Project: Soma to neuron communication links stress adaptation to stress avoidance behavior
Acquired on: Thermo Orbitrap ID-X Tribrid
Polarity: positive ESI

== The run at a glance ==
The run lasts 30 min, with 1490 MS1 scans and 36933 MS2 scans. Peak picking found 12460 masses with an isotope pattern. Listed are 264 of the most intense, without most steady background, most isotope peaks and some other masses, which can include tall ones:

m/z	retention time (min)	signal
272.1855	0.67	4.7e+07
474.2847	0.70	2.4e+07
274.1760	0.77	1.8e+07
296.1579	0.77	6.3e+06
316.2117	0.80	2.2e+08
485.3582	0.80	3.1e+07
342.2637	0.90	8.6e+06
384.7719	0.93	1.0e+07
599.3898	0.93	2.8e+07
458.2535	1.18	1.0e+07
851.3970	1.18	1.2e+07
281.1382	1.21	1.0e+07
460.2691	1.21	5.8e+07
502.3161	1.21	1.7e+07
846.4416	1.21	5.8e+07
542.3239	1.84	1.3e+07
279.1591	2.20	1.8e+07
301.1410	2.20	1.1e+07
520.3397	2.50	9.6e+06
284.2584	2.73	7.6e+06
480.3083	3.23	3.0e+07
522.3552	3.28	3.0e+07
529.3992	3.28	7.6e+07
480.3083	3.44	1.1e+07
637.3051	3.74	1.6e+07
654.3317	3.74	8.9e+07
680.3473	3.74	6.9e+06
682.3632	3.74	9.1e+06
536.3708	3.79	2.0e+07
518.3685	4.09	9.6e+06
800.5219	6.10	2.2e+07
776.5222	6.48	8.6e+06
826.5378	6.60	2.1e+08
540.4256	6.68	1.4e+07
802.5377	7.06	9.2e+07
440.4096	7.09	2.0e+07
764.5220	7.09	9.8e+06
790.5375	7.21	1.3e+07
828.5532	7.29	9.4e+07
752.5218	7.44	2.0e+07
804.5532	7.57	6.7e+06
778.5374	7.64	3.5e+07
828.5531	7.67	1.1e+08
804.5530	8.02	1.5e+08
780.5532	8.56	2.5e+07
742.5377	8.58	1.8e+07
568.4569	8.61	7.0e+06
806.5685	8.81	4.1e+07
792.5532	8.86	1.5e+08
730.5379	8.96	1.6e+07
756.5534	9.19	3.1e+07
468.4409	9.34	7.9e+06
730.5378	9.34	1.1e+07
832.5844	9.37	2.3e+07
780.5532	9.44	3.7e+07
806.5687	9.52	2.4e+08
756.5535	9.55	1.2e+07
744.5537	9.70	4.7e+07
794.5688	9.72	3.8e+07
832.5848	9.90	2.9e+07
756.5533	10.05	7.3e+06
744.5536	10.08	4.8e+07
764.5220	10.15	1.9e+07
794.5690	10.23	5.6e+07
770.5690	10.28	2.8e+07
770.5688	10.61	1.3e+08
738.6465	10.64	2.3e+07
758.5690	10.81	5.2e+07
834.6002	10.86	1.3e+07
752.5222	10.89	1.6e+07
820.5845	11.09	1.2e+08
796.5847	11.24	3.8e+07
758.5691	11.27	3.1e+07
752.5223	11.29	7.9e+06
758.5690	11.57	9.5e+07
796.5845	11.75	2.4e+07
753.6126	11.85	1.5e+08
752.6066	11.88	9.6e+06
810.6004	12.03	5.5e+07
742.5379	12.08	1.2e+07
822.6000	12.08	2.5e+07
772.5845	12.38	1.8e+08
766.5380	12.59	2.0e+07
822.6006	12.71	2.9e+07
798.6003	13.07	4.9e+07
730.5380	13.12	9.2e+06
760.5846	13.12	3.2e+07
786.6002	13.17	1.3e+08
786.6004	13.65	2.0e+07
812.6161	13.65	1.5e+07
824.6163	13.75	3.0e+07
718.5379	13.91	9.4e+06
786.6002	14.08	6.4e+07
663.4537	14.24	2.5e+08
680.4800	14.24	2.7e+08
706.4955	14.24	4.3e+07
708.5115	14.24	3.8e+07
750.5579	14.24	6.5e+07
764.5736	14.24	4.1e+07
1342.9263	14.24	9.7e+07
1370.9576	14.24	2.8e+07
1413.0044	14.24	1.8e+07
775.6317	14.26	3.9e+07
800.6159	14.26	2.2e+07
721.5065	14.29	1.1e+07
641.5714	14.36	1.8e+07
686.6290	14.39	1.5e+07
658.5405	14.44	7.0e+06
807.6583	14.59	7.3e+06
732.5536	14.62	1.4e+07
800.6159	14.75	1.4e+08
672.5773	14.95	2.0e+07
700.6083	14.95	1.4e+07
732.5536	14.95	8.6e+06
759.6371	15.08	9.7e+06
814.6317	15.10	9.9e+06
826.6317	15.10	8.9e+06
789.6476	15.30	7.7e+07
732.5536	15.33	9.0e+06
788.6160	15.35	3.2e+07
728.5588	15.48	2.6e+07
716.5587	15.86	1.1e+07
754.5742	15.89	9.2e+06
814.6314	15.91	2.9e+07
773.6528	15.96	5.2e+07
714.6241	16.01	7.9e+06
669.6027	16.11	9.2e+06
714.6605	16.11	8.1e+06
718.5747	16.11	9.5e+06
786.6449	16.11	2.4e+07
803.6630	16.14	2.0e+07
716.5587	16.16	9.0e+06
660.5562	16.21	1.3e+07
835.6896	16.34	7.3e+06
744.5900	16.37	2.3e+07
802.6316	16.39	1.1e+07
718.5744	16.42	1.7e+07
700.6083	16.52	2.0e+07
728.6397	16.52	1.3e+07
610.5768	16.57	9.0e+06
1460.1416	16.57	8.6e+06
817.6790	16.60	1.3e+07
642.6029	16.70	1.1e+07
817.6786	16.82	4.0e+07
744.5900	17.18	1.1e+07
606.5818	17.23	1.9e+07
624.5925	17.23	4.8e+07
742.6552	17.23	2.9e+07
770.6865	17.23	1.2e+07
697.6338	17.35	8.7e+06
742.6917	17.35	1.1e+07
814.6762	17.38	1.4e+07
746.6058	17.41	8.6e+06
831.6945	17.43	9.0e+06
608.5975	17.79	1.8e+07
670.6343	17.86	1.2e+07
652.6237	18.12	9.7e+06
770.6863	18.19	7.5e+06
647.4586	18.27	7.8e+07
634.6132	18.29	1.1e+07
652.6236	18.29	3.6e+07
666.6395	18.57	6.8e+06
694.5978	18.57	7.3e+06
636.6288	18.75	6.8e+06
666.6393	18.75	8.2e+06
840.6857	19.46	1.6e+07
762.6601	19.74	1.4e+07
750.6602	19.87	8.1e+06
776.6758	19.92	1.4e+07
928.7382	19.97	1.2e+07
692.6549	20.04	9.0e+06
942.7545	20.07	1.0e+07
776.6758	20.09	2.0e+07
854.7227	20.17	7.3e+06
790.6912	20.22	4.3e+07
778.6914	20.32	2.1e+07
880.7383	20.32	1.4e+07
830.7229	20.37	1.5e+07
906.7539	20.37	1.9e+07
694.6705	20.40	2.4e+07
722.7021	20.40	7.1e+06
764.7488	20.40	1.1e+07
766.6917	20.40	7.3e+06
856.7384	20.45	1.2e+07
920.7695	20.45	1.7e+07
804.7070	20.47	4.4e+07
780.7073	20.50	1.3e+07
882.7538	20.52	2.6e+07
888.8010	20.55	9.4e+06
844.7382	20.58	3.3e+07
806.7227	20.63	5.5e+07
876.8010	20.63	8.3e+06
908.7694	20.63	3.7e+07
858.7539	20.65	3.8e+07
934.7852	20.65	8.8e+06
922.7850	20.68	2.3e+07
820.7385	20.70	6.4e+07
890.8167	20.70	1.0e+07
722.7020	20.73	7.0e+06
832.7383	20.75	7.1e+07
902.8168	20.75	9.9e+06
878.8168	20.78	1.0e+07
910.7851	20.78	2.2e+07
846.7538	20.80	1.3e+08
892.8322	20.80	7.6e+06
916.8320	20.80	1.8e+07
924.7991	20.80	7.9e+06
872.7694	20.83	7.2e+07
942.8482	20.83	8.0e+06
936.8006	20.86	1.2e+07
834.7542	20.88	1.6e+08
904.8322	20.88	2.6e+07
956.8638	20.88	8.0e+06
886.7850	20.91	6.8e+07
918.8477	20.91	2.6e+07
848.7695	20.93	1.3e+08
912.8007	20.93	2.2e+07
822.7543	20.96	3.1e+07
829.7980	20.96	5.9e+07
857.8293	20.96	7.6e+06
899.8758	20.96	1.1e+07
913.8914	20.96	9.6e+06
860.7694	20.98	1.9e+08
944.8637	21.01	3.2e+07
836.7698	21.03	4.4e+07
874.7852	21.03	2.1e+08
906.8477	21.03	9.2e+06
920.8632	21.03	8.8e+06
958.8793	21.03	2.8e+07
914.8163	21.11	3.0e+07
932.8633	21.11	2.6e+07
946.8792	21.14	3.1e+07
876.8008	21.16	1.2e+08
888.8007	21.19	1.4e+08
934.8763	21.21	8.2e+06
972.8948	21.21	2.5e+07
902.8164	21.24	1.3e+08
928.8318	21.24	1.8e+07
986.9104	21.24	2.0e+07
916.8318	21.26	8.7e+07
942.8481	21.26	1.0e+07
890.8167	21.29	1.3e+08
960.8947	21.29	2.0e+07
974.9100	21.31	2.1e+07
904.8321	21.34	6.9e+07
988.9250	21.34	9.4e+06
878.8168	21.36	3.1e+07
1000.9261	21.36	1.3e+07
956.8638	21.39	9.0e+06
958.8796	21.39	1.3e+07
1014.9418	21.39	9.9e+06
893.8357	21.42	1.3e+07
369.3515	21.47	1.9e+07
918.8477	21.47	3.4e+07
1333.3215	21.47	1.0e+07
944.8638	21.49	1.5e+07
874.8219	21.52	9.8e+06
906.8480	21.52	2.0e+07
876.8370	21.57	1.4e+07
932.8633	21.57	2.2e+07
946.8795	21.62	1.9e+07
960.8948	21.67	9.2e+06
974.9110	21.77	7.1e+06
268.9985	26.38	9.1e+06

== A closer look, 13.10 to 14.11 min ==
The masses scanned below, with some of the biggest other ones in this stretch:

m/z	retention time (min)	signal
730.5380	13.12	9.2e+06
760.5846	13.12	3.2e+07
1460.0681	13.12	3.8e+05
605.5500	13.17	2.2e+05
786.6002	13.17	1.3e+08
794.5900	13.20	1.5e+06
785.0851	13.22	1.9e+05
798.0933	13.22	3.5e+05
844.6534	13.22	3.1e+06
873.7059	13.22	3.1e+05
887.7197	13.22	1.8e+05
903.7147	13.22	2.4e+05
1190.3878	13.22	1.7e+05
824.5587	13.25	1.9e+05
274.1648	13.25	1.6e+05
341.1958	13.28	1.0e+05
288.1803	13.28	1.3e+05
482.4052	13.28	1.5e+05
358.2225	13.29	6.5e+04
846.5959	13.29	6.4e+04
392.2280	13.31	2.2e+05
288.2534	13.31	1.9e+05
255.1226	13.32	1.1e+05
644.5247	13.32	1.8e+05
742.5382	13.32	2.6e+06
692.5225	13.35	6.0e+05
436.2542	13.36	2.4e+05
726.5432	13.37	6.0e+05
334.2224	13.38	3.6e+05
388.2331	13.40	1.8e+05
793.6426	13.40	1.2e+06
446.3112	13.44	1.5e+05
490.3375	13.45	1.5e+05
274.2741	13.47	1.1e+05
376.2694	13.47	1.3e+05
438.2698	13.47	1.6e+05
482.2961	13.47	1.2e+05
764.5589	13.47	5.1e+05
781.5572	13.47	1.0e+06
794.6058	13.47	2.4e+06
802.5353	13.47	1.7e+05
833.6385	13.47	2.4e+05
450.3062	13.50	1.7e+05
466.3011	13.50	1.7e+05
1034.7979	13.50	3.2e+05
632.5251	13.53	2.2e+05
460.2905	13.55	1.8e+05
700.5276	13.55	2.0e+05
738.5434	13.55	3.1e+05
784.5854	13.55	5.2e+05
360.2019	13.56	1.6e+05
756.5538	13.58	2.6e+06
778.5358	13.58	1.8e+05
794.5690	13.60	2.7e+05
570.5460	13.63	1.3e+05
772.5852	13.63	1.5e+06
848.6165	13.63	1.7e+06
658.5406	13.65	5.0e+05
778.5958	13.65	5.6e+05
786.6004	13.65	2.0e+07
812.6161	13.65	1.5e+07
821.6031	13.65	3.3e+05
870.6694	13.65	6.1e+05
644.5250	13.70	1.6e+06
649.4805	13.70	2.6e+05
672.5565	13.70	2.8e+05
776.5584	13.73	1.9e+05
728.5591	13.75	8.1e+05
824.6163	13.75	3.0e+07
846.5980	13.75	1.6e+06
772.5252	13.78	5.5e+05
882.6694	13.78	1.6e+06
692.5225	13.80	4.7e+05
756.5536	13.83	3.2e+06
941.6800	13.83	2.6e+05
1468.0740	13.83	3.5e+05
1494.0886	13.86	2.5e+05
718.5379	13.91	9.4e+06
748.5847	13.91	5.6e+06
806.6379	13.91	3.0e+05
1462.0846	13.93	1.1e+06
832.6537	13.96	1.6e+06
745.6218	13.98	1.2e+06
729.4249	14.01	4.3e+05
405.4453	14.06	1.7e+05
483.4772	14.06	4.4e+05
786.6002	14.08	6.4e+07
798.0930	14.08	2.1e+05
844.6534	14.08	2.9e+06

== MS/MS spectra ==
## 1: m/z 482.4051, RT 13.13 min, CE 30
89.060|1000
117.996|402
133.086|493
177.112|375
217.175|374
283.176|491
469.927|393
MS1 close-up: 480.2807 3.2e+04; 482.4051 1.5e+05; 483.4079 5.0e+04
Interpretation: C25H56NO7+; most likely C25H52O7 as [M+NH4]+. No structure assigned. This scan alone may not settle the call.

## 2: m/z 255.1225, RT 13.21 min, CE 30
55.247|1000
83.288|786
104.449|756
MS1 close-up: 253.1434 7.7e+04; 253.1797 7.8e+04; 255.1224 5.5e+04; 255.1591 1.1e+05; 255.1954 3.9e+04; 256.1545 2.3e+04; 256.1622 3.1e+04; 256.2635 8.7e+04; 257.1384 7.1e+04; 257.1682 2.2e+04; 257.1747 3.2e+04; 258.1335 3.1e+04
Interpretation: Ion formula probably C13H19O5+. This scan alone may not settle the call. Some main peaks are unassigned, so the spectrum may be mixed. The spectrum may be mixed.

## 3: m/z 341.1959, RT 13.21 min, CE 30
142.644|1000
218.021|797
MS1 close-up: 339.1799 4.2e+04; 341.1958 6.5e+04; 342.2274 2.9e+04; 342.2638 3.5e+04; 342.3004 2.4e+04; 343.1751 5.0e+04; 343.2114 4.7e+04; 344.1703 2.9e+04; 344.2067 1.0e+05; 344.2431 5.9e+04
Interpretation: Ion formula probably C18H29O6+. This scan alone may not settle the call. Some main peaks are unassigned, so the spectrum may be mixed.

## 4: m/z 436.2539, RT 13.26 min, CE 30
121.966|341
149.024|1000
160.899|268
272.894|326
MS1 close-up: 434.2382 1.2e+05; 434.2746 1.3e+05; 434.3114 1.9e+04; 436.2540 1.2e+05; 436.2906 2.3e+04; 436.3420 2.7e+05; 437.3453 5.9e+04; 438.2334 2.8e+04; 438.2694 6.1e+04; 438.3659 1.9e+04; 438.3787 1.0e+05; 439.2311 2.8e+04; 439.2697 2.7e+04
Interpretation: Ion formula probably C20H38NO9+. This ion alone may not settle the call. The spectrum may be mixed.
Fragment ions:
- 149.024 C8H5O3+

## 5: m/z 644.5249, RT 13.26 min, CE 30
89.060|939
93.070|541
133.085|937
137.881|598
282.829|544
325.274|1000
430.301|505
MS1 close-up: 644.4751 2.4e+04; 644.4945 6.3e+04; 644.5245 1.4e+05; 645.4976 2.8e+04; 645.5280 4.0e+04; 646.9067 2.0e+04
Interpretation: Ion formula probably C40H70NO5+.
Fragment ions:
- 93.070 C7H9+
- 325.274 C20H37O3+

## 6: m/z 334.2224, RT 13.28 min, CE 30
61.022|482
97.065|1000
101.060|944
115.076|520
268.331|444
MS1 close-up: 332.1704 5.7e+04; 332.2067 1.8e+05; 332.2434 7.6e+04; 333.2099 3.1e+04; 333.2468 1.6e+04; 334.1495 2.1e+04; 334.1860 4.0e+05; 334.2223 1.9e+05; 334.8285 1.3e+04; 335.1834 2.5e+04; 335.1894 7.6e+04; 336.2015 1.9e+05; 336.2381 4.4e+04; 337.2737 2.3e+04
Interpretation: Ion formula probably C16H32NO6+. The spectrum may be mixed.
Fragment ions:
- 97.065 C6H9O+
- 101.060 C5H9O2+
- 115.076 C6H11O2+

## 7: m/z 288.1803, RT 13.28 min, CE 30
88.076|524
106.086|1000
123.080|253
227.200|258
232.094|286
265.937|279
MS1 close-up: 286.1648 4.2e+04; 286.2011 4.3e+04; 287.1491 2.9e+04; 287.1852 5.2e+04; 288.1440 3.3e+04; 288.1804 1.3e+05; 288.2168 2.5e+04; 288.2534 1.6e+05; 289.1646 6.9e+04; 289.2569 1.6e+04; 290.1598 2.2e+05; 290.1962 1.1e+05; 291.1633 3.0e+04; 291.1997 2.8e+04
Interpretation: The ion is C14H26NO5+. This scan alone may not settle the call. The spectrum may be mixed.
Fragment ions:
- 88.076 C4H10NO+
- 106.086 C4H12NO2+
- 123.080 C8H11O+

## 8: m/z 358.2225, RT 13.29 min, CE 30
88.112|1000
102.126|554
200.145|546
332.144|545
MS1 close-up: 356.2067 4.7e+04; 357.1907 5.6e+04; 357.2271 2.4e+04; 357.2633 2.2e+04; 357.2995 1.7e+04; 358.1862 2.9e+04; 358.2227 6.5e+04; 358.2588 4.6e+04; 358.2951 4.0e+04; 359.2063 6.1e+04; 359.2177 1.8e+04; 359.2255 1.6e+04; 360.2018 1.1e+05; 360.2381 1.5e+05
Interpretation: Ion formula probably C18H32NO6+. This ion alone may not settle the call. The spectrum may be mixed.

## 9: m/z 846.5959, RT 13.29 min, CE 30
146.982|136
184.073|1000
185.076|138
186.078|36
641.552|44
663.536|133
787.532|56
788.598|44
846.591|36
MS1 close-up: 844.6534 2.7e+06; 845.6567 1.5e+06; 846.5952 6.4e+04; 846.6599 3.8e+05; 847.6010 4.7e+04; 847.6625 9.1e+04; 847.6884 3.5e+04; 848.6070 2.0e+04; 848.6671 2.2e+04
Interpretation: The ion is C47H86NNaO8P+. Likely class: Glycerophospholipids. This scan alone may not settle the call. The spectrum may be mixed.
Fragment ions:
- 146.982 C2H5NaO4P+
- 846.591 C47H86NNaO8P+ precursor

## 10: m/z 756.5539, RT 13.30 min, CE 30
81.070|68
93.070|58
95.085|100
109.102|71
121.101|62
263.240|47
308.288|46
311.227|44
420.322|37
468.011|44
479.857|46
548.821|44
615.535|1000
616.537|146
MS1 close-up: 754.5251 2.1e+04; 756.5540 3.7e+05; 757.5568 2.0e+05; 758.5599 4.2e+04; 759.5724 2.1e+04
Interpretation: phosphatidylethanolamine; PE 37:3; C42H78NO8P; [M+H]+. Only the total of carbons and double bonds is known.
Fragment ions:
- 81.070 C6H9+
- 93.070 C7H9+
- 95.085 C7H11+
- 109.102 C8H13+
- 121.101 C9H13+
- 615.535 C40H71O4+

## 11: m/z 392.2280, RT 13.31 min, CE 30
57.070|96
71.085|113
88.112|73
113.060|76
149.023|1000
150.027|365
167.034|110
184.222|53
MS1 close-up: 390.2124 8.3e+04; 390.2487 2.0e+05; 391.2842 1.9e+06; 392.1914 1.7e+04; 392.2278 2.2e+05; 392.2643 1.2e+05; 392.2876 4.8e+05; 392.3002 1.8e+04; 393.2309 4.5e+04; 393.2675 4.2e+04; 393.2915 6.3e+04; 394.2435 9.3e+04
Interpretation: Ion formula probably C18H34NO8+. This ion alone may not settle the call. The spectrum may be mixed.
Fragment ions:
- 57.070 C4H9+
- 71.085 C5H11+
- 88.112 C5H14N+
- 113.060 C6H9O2+
- 149.023 C8H5O3+
- 167.034 C8H7O4+

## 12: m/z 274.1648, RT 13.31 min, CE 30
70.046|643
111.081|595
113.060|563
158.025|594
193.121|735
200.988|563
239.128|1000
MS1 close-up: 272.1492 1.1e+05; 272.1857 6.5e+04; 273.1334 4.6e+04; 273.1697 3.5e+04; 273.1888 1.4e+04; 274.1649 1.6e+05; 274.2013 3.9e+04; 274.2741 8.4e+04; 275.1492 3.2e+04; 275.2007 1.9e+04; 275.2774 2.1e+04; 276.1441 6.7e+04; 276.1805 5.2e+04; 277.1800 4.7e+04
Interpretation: Ion formula probably C13H24NO5+. This scan alone may not settle the call.
Fragment ions:
- 111.081 C7H11O+
- 113.060 C6H9O2+
- 193.121 C12H17O2+
- 239.128 C13H19O4+

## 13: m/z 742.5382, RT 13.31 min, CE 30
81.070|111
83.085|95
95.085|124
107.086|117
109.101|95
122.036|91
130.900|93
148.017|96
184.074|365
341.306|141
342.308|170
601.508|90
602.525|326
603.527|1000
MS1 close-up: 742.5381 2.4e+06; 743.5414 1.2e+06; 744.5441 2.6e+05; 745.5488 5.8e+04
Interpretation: C41H77NO8P+; most likely C41H76NO8P as [M+H]+. No structure assigned.
Fragment ions:
- 81.070 C6H9+
- 83.085 C6H11+
- 95.085 C7H11+
- 107.086 C8H11+
- 109.101 C8H13+
- 184.074 C5H15NO4P+
- 602.525 C35H73NO4P+

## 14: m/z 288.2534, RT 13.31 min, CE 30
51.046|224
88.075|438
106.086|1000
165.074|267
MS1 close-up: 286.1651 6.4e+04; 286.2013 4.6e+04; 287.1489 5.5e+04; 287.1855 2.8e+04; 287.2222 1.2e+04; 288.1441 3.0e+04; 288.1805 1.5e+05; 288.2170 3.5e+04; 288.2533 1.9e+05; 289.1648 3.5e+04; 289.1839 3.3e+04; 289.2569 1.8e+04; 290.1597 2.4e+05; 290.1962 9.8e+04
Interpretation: [M+H]+ of C16H33NO3; a weak lead is Lauryl diethanolamide, CCCCCCCCCCCC(=O)N(CCO)CCO or something close to it. The spectrum may be mixed.
Ranked candidates for C16H33NO3 [M+H]+:
- Lauryl diethanolamide, CCCCCCCCCCCC(=O)N(CCO)CCO, p=32%
- not listed, p=68%
Fragment ions:
- 88.075 C4H10NO+
- 106.086 C4H12NO2+

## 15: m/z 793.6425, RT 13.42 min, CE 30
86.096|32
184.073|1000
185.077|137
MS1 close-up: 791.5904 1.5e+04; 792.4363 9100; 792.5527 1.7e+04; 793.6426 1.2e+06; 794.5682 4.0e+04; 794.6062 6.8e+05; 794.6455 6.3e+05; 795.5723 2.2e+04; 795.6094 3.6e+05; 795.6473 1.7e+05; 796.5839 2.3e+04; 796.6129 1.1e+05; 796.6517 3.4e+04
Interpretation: C43H90N2O8P+; most likely C43H86NO8P as [M+NH4]+. No structure assigned. Likely class: Glycerophospholipids. This scan alone may not settle the call.
Fragment ions:
- 184.073 C5H15NO4P+

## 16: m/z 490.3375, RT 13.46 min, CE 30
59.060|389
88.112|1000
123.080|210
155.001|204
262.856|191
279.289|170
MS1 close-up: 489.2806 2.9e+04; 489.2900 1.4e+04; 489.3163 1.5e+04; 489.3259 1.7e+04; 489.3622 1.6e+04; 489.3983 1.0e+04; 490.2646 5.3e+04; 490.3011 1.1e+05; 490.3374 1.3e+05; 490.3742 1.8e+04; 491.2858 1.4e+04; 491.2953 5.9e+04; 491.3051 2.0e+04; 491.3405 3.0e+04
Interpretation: By mass alone: 123.080 C8H11O+, 88.112 C5H14N+, 59.060 C2H7N2+. No formula scored well. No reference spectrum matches. The spectrum may be mixed.

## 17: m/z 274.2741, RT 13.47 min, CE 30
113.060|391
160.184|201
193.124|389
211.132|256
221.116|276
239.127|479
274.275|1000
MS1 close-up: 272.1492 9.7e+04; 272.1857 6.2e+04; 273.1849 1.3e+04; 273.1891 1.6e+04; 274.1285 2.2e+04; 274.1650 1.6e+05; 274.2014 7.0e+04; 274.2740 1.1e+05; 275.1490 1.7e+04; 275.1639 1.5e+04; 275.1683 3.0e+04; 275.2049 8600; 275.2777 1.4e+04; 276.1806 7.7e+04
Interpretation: Ion formula probably C16H36NO2+. The spectrum may be mixed.

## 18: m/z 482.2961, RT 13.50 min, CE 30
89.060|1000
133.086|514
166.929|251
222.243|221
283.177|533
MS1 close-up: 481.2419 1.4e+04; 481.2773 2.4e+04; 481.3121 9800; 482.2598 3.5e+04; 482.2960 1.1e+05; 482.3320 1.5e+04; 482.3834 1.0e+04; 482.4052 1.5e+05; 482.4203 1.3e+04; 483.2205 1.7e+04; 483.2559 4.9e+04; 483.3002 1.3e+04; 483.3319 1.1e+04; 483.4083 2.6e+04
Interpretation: The ion is C22H44NO10+. This scan alone may not settle the call. The spectrum may be mixed.
Fragment ions:
- 89.060 C4H9O2+
- 133.086 C6H13O3+

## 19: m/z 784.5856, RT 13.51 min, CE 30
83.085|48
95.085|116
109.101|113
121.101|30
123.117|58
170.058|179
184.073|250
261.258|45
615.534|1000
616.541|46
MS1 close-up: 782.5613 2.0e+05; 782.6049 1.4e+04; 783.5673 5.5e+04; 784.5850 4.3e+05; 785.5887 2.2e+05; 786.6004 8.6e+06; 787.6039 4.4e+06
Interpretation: C44H83NO8P+; most likely C44H82NO8P as [M+H]+. No structure assigned. Likely class: Glycerophospholipids.
Ranked candidates for C44H82NO8P [M+H]+:
- CCCCCC=CCC=CCCCCCCCC(=O)OCC(COP(=O)(O)OCCN(C)C)OC(=O)CCCCCCCCC=CCCCCCCCC (in silico), p=10%
- not listed, p=90%
Fragment ions:
- 83.085 C6H11+
- 95.085 C7H11+
- 109.101 C8H13+
- 123.117 C9H15+
- 170.058 C4H13NO4P+
- 184.073 C5H15NO4P+
- 261.258 C19H33+
- 615.534 C40H71O4+
- 616.541 C36H75NO4P+

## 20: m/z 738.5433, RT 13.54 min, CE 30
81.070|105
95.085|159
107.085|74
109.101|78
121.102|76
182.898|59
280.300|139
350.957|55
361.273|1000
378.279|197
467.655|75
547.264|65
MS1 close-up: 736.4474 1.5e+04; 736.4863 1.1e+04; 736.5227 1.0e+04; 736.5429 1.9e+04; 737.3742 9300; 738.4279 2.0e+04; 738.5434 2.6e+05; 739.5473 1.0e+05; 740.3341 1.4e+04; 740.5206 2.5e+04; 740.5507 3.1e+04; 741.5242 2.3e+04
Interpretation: The ion is C42H77NO7P+.
Fragment ions:
- 81.070 C6H9+
- 95.085 C7H11+
- 107.085 C8H11+
- 109.101 C8H13+
- 121.102 C9H13+
- 280.300 C19H38N+
- 361.273 C23H37O3+
- 378.279 C26H36NO+

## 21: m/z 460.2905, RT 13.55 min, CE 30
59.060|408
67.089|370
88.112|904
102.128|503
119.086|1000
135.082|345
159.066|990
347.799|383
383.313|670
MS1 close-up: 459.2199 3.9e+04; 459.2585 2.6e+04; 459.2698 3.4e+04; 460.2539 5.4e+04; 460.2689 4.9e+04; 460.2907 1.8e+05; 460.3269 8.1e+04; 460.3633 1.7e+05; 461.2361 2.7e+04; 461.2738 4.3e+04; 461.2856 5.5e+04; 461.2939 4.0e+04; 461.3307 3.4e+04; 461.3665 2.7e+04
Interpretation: Ion formula probably C23H42NO8+. The call may need more than this one scan. The spectrum may be mixed.
Fragment ions:
- 119.086 C9H11+
- 159.066 C7H11O4+

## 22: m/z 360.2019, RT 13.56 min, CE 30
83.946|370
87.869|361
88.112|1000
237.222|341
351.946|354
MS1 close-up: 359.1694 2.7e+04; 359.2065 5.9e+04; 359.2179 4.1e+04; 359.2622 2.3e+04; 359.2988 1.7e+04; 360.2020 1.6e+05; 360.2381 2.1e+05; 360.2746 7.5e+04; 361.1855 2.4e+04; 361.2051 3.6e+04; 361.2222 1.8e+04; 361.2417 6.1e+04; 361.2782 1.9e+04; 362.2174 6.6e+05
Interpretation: The ion is C17H30NO7+. This ion alone may not settle the call.
Fragment ions:
- 88.112 C5H14N+

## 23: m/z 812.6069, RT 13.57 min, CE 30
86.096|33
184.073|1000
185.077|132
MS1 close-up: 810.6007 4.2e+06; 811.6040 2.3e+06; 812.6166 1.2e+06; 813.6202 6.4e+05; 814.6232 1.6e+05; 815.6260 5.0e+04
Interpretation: [M+H]+ of PC 38:4, C46H84NO8P. What was isolated is the M+2 isotope of that ion.

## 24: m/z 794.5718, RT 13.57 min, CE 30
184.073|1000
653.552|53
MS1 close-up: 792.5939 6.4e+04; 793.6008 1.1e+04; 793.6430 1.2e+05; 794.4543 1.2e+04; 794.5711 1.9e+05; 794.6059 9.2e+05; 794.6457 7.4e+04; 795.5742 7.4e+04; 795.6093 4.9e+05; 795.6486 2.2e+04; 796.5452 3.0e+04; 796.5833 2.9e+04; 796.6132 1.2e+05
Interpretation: The ion is C45H81NO8P+.
Fragment ions:
- 184.073 C5H15NO4P+

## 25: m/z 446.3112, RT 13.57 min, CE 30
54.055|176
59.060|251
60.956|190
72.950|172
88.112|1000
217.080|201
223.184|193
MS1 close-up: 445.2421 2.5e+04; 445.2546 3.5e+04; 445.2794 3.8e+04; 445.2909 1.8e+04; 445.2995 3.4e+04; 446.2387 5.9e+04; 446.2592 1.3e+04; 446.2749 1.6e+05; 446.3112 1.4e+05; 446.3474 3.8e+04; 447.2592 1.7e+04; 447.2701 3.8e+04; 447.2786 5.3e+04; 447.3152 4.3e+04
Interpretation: By mass alone: 88.112 C5H14N+, 59.060 C2H7N2+. No formula scored well. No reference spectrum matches. The spectrum may be mixed.

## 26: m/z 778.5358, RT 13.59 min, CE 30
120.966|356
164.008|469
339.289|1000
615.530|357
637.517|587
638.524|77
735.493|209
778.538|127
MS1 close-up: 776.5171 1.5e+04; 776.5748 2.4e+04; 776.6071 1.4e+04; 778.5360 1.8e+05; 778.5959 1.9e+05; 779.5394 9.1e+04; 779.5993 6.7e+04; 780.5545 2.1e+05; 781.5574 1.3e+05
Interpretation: This mass peaks at the same time as that of scan 10, and the two masses fit one molecule, C42H78NO8P, as [M+H]+ there and [M+Na]+ here. That would make the ion C42H78NNaO8P+.
Fragment ions:
- 164.008 C2H8NNaO4P+
- 339.289 C21H39O3+
- 615.530 C38H72NaO4+
- 638.524 C36H74NNaO4P+
- 735.493 C40H73NaO8P+
- 778.538 C42H78NNaO8P+ precursor

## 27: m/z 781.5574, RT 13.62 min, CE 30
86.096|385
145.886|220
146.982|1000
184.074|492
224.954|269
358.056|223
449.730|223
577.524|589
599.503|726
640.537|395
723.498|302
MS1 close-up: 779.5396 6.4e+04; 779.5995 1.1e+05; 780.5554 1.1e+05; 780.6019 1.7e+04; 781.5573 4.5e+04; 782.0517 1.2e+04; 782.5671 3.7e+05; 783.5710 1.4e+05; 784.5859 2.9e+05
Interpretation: Ion formula probably C44H79NO8P+. What was isolated is the M+1 isotope of that ion.

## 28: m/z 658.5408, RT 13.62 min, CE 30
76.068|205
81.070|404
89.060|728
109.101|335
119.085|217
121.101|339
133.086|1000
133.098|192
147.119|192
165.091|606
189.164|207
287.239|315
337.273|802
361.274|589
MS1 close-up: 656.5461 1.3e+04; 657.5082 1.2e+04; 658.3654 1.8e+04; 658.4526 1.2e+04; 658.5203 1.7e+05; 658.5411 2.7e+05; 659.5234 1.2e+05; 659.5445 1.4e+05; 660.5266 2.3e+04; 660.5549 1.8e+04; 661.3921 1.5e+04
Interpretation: C41H72NO5+; most likely C41H68O5 as [M+NH4]+. No structure assigned.
Fragment ions:
- 81.070 C6H9+
- 109.101 C8H13+
- 119.085 C9H11+
- 121.101 C9H13+
- 165.091 C10H13O2+
- 189.164 C14H21+
- 337.273 C21H37O3+

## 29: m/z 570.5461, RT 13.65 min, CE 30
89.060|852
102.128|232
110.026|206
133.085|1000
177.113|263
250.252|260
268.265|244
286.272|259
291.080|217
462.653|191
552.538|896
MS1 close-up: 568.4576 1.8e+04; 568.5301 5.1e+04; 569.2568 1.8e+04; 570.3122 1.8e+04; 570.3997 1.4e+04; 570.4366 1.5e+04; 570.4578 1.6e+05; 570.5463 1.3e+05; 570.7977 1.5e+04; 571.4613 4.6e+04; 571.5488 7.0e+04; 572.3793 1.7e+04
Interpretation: C35H72NO4+; most likely C35H71NO4 as [M+H]+. No structure assigned.
Fragment ions:
- 102.128 C6H16N+
- 250.252 C17H32N+

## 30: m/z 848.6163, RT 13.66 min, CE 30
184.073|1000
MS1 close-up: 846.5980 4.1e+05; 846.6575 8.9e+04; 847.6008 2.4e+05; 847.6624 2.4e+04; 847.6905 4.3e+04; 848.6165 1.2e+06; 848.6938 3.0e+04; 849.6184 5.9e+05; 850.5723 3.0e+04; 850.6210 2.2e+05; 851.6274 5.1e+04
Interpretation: C49H87NO8P+; most likely C49H86NO8P as [M+H]+. No structure assigned.
Fragment ions:
- 184.073 C5H15NO4P+

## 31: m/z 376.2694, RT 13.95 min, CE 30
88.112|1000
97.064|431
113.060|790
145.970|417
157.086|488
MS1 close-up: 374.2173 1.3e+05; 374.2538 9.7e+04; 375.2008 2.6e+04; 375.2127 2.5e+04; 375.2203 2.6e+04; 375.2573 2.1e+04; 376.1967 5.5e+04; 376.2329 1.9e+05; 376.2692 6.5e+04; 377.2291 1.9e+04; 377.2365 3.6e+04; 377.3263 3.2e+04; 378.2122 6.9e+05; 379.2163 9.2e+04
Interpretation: Ion formula probably C19H38NO6+. The spectrum may be mixed.
Fragment ions:
- 88.112 C5H14N+
- 97.064 C6H9O+
- 113.060 C6H9O2+
- 157.086 C8H13O3+

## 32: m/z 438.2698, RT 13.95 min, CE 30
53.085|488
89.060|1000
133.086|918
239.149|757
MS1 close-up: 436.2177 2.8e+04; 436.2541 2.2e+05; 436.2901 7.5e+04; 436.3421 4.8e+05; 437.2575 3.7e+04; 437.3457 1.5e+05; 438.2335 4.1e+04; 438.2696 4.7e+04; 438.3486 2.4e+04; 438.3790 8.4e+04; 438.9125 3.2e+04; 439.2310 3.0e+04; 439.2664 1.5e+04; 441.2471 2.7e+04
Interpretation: Ion formula probably C20H40NO9+. This ion alone may not settle the call. The spectrum may be mixed.
Fragment ions:
- 89.060 C4H9O2+
- 133.086 C6H13O3+
- 239.149 C10H23O6+

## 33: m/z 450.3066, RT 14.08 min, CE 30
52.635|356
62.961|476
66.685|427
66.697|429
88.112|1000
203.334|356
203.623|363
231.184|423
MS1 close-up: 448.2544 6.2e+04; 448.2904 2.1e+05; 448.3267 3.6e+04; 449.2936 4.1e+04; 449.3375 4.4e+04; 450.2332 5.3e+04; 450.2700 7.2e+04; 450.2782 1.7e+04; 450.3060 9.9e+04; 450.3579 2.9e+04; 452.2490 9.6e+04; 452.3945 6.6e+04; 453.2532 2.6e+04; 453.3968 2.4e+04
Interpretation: Ion formula probably C22H44NO8+. This ion alone may not settle the call. Some main peaks are unassigned, so the spectrum may be mixed. The spectrum may be mixed.

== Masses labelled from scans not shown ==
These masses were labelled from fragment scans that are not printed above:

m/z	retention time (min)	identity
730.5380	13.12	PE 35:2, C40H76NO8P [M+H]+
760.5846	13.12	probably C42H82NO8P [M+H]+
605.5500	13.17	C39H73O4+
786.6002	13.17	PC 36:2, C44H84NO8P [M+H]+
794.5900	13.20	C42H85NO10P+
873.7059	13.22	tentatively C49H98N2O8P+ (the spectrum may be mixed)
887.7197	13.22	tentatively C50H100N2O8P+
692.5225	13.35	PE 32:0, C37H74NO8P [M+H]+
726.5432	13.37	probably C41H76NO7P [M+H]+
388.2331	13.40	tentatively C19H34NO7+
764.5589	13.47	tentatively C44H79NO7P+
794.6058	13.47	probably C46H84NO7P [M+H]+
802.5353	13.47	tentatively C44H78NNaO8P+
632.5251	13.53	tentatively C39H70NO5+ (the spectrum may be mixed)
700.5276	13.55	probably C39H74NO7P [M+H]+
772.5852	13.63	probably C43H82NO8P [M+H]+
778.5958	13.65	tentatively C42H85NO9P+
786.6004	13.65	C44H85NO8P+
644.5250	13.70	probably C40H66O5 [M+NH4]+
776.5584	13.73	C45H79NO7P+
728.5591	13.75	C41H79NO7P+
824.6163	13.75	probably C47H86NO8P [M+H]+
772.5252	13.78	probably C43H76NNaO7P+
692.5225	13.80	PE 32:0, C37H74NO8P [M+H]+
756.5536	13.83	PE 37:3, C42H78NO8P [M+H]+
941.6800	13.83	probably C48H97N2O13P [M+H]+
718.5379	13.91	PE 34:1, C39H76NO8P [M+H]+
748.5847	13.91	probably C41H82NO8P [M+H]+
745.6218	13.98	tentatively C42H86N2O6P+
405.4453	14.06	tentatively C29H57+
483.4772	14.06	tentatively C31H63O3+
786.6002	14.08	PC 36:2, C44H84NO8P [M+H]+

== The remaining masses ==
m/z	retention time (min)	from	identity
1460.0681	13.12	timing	probably [2M+H]+ of the molecule that gives 730.5380 (PE 35:2)
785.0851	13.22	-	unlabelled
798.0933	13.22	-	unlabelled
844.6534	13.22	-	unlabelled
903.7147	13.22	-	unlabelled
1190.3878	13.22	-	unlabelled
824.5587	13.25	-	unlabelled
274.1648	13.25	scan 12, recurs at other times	tentatively C13H24NO5+ (perhaps background, or a peak's tail)
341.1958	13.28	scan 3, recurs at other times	tentatively C18H29O6+ (the spectrum may be mixed) (perhaps background, or a peak's tail)
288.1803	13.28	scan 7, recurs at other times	probably C14H26NO5+ (the spectrum may be mixed) (perhaps background, or a peak's tail)
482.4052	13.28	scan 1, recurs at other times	probably C25H52O7 [M+NH4]+ (perhaps background, or a peak's tail)
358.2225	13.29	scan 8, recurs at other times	tentatively C18H32NO6+ (the spectrum may be mixed) (perhaps background, or a peak's tail)
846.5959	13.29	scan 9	probably C47H86NNaO8P+ (the spectrum may be mixed)
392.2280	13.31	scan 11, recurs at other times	tentatively C18H34NO8+ (the spectrum may be mixed) (perhaps background, or a peak's tail)
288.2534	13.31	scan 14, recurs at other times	tentatively Lauryl diethanolamide or an isomer, C16H33NO3 [M+H]+ (the spectrum may be mixed), usually a lab contaminant (perhaps background, or a peak's tail)
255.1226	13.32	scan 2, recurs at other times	tentatively C13H19O5+ (the spectrum may be mixed) (perhaps background, or a peak's tail)
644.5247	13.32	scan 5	tentatively C40H70NO5+
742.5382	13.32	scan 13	probably C41H76NO8P [M+H]+
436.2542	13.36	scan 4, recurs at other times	tentatively C20H38NO9+ (the spectrum may be mixed) (perhaps background, or a peak's tail)
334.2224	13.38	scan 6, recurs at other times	tentatively C16H32NO6+ (the spectrum may be mixed) (perhaps background, or a peak's tail)
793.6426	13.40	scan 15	probably C43H86NO8P [M+NH4]+
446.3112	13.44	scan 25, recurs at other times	unlabelled (perhaps background, or a peak's tail)
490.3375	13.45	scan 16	unlabelled
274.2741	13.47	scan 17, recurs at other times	tentatively C16H36NO2+ (the spectrum may be mixed) (perhaps background, or a peak's tail)
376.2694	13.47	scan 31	tentatively C19H38NO6+ (the spectrum may be mixed)
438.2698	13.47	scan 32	tentatively C20H40NO9+ (the spectrum may be mixed)
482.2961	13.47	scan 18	probably C22H44NO10+ (the spectrum may be mixed)
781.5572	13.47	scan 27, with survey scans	probably an isotope peak of 780.5538
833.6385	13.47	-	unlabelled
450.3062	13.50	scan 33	tentatively C22H44NO8+ (the spectrum may be mixed)
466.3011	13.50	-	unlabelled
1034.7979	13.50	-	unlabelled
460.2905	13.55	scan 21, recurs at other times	tentatively C23H42NO8+ (the spectrum may be mixed) (perhaps background, or a peak's tail)
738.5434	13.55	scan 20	C42H77NO7P+
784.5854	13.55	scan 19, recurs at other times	probably C44H82NO8P [M+H]+ (perhaps background, or a peak's tail)
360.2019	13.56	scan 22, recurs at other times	probably C17H30NO7+ (perhaps background, or a peak's tail)
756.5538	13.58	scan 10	PE 37:3, C42H78NO8P [M+H]+
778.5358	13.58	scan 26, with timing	probably [M+Na]+ of the molecule that gives 756.5538 (PE 37:3)
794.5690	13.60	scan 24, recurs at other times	C45H81NO8P+ (perhaps background, or a peak's tail)
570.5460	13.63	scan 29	probably C35H71NO4 [M+H]+
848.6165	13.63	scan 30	probably C49H86NO8P [M+H]+
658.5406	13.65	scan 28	probably C41H68O5 [M+NH4]+
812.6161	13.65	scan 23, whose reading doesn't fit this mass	unlabelled
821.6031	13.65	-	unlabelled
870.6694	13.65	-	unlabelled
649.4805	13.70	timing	probably [M+Na]+ of the molecule that gives 644.5250 (C40H66O5)
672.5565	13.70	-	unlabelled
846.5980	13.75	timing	probably [M+Na]+ of the molecule that gives 824.6163 (C47H86NO8P)
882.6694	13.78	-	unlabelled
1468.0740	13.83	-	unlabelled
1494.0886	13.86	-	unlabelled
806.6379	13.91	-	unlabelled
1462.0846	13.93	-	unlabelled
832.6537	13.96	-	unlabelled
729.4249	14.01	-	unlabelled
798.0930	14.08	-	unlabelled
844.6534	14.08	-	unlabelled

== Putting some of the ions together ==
- At 13.12 min, 2 masses probably come from one molecule, PE 35:2 (C40H76NO8P): 730.5380 [M+H]+ and 1460.0681 [2M+H]+.
- At 13.58 min, 2 masses probably come from one molecule, PE 37:3 (C42H78NO8P): 756.5538 [M+H]+ and 778.5358 [M+Na]+.
- At 13.70 min, 2 masses probably come from one molecule, C40H66O5: 644.5250 [M+NH4]+ and 649.4805 [M+Na]+.
- At 13.75 min, 2 masses probably come from one molecule, C47H86NO8P: 824.6163 [M+H]+ and 846.5980 [M+Na]+.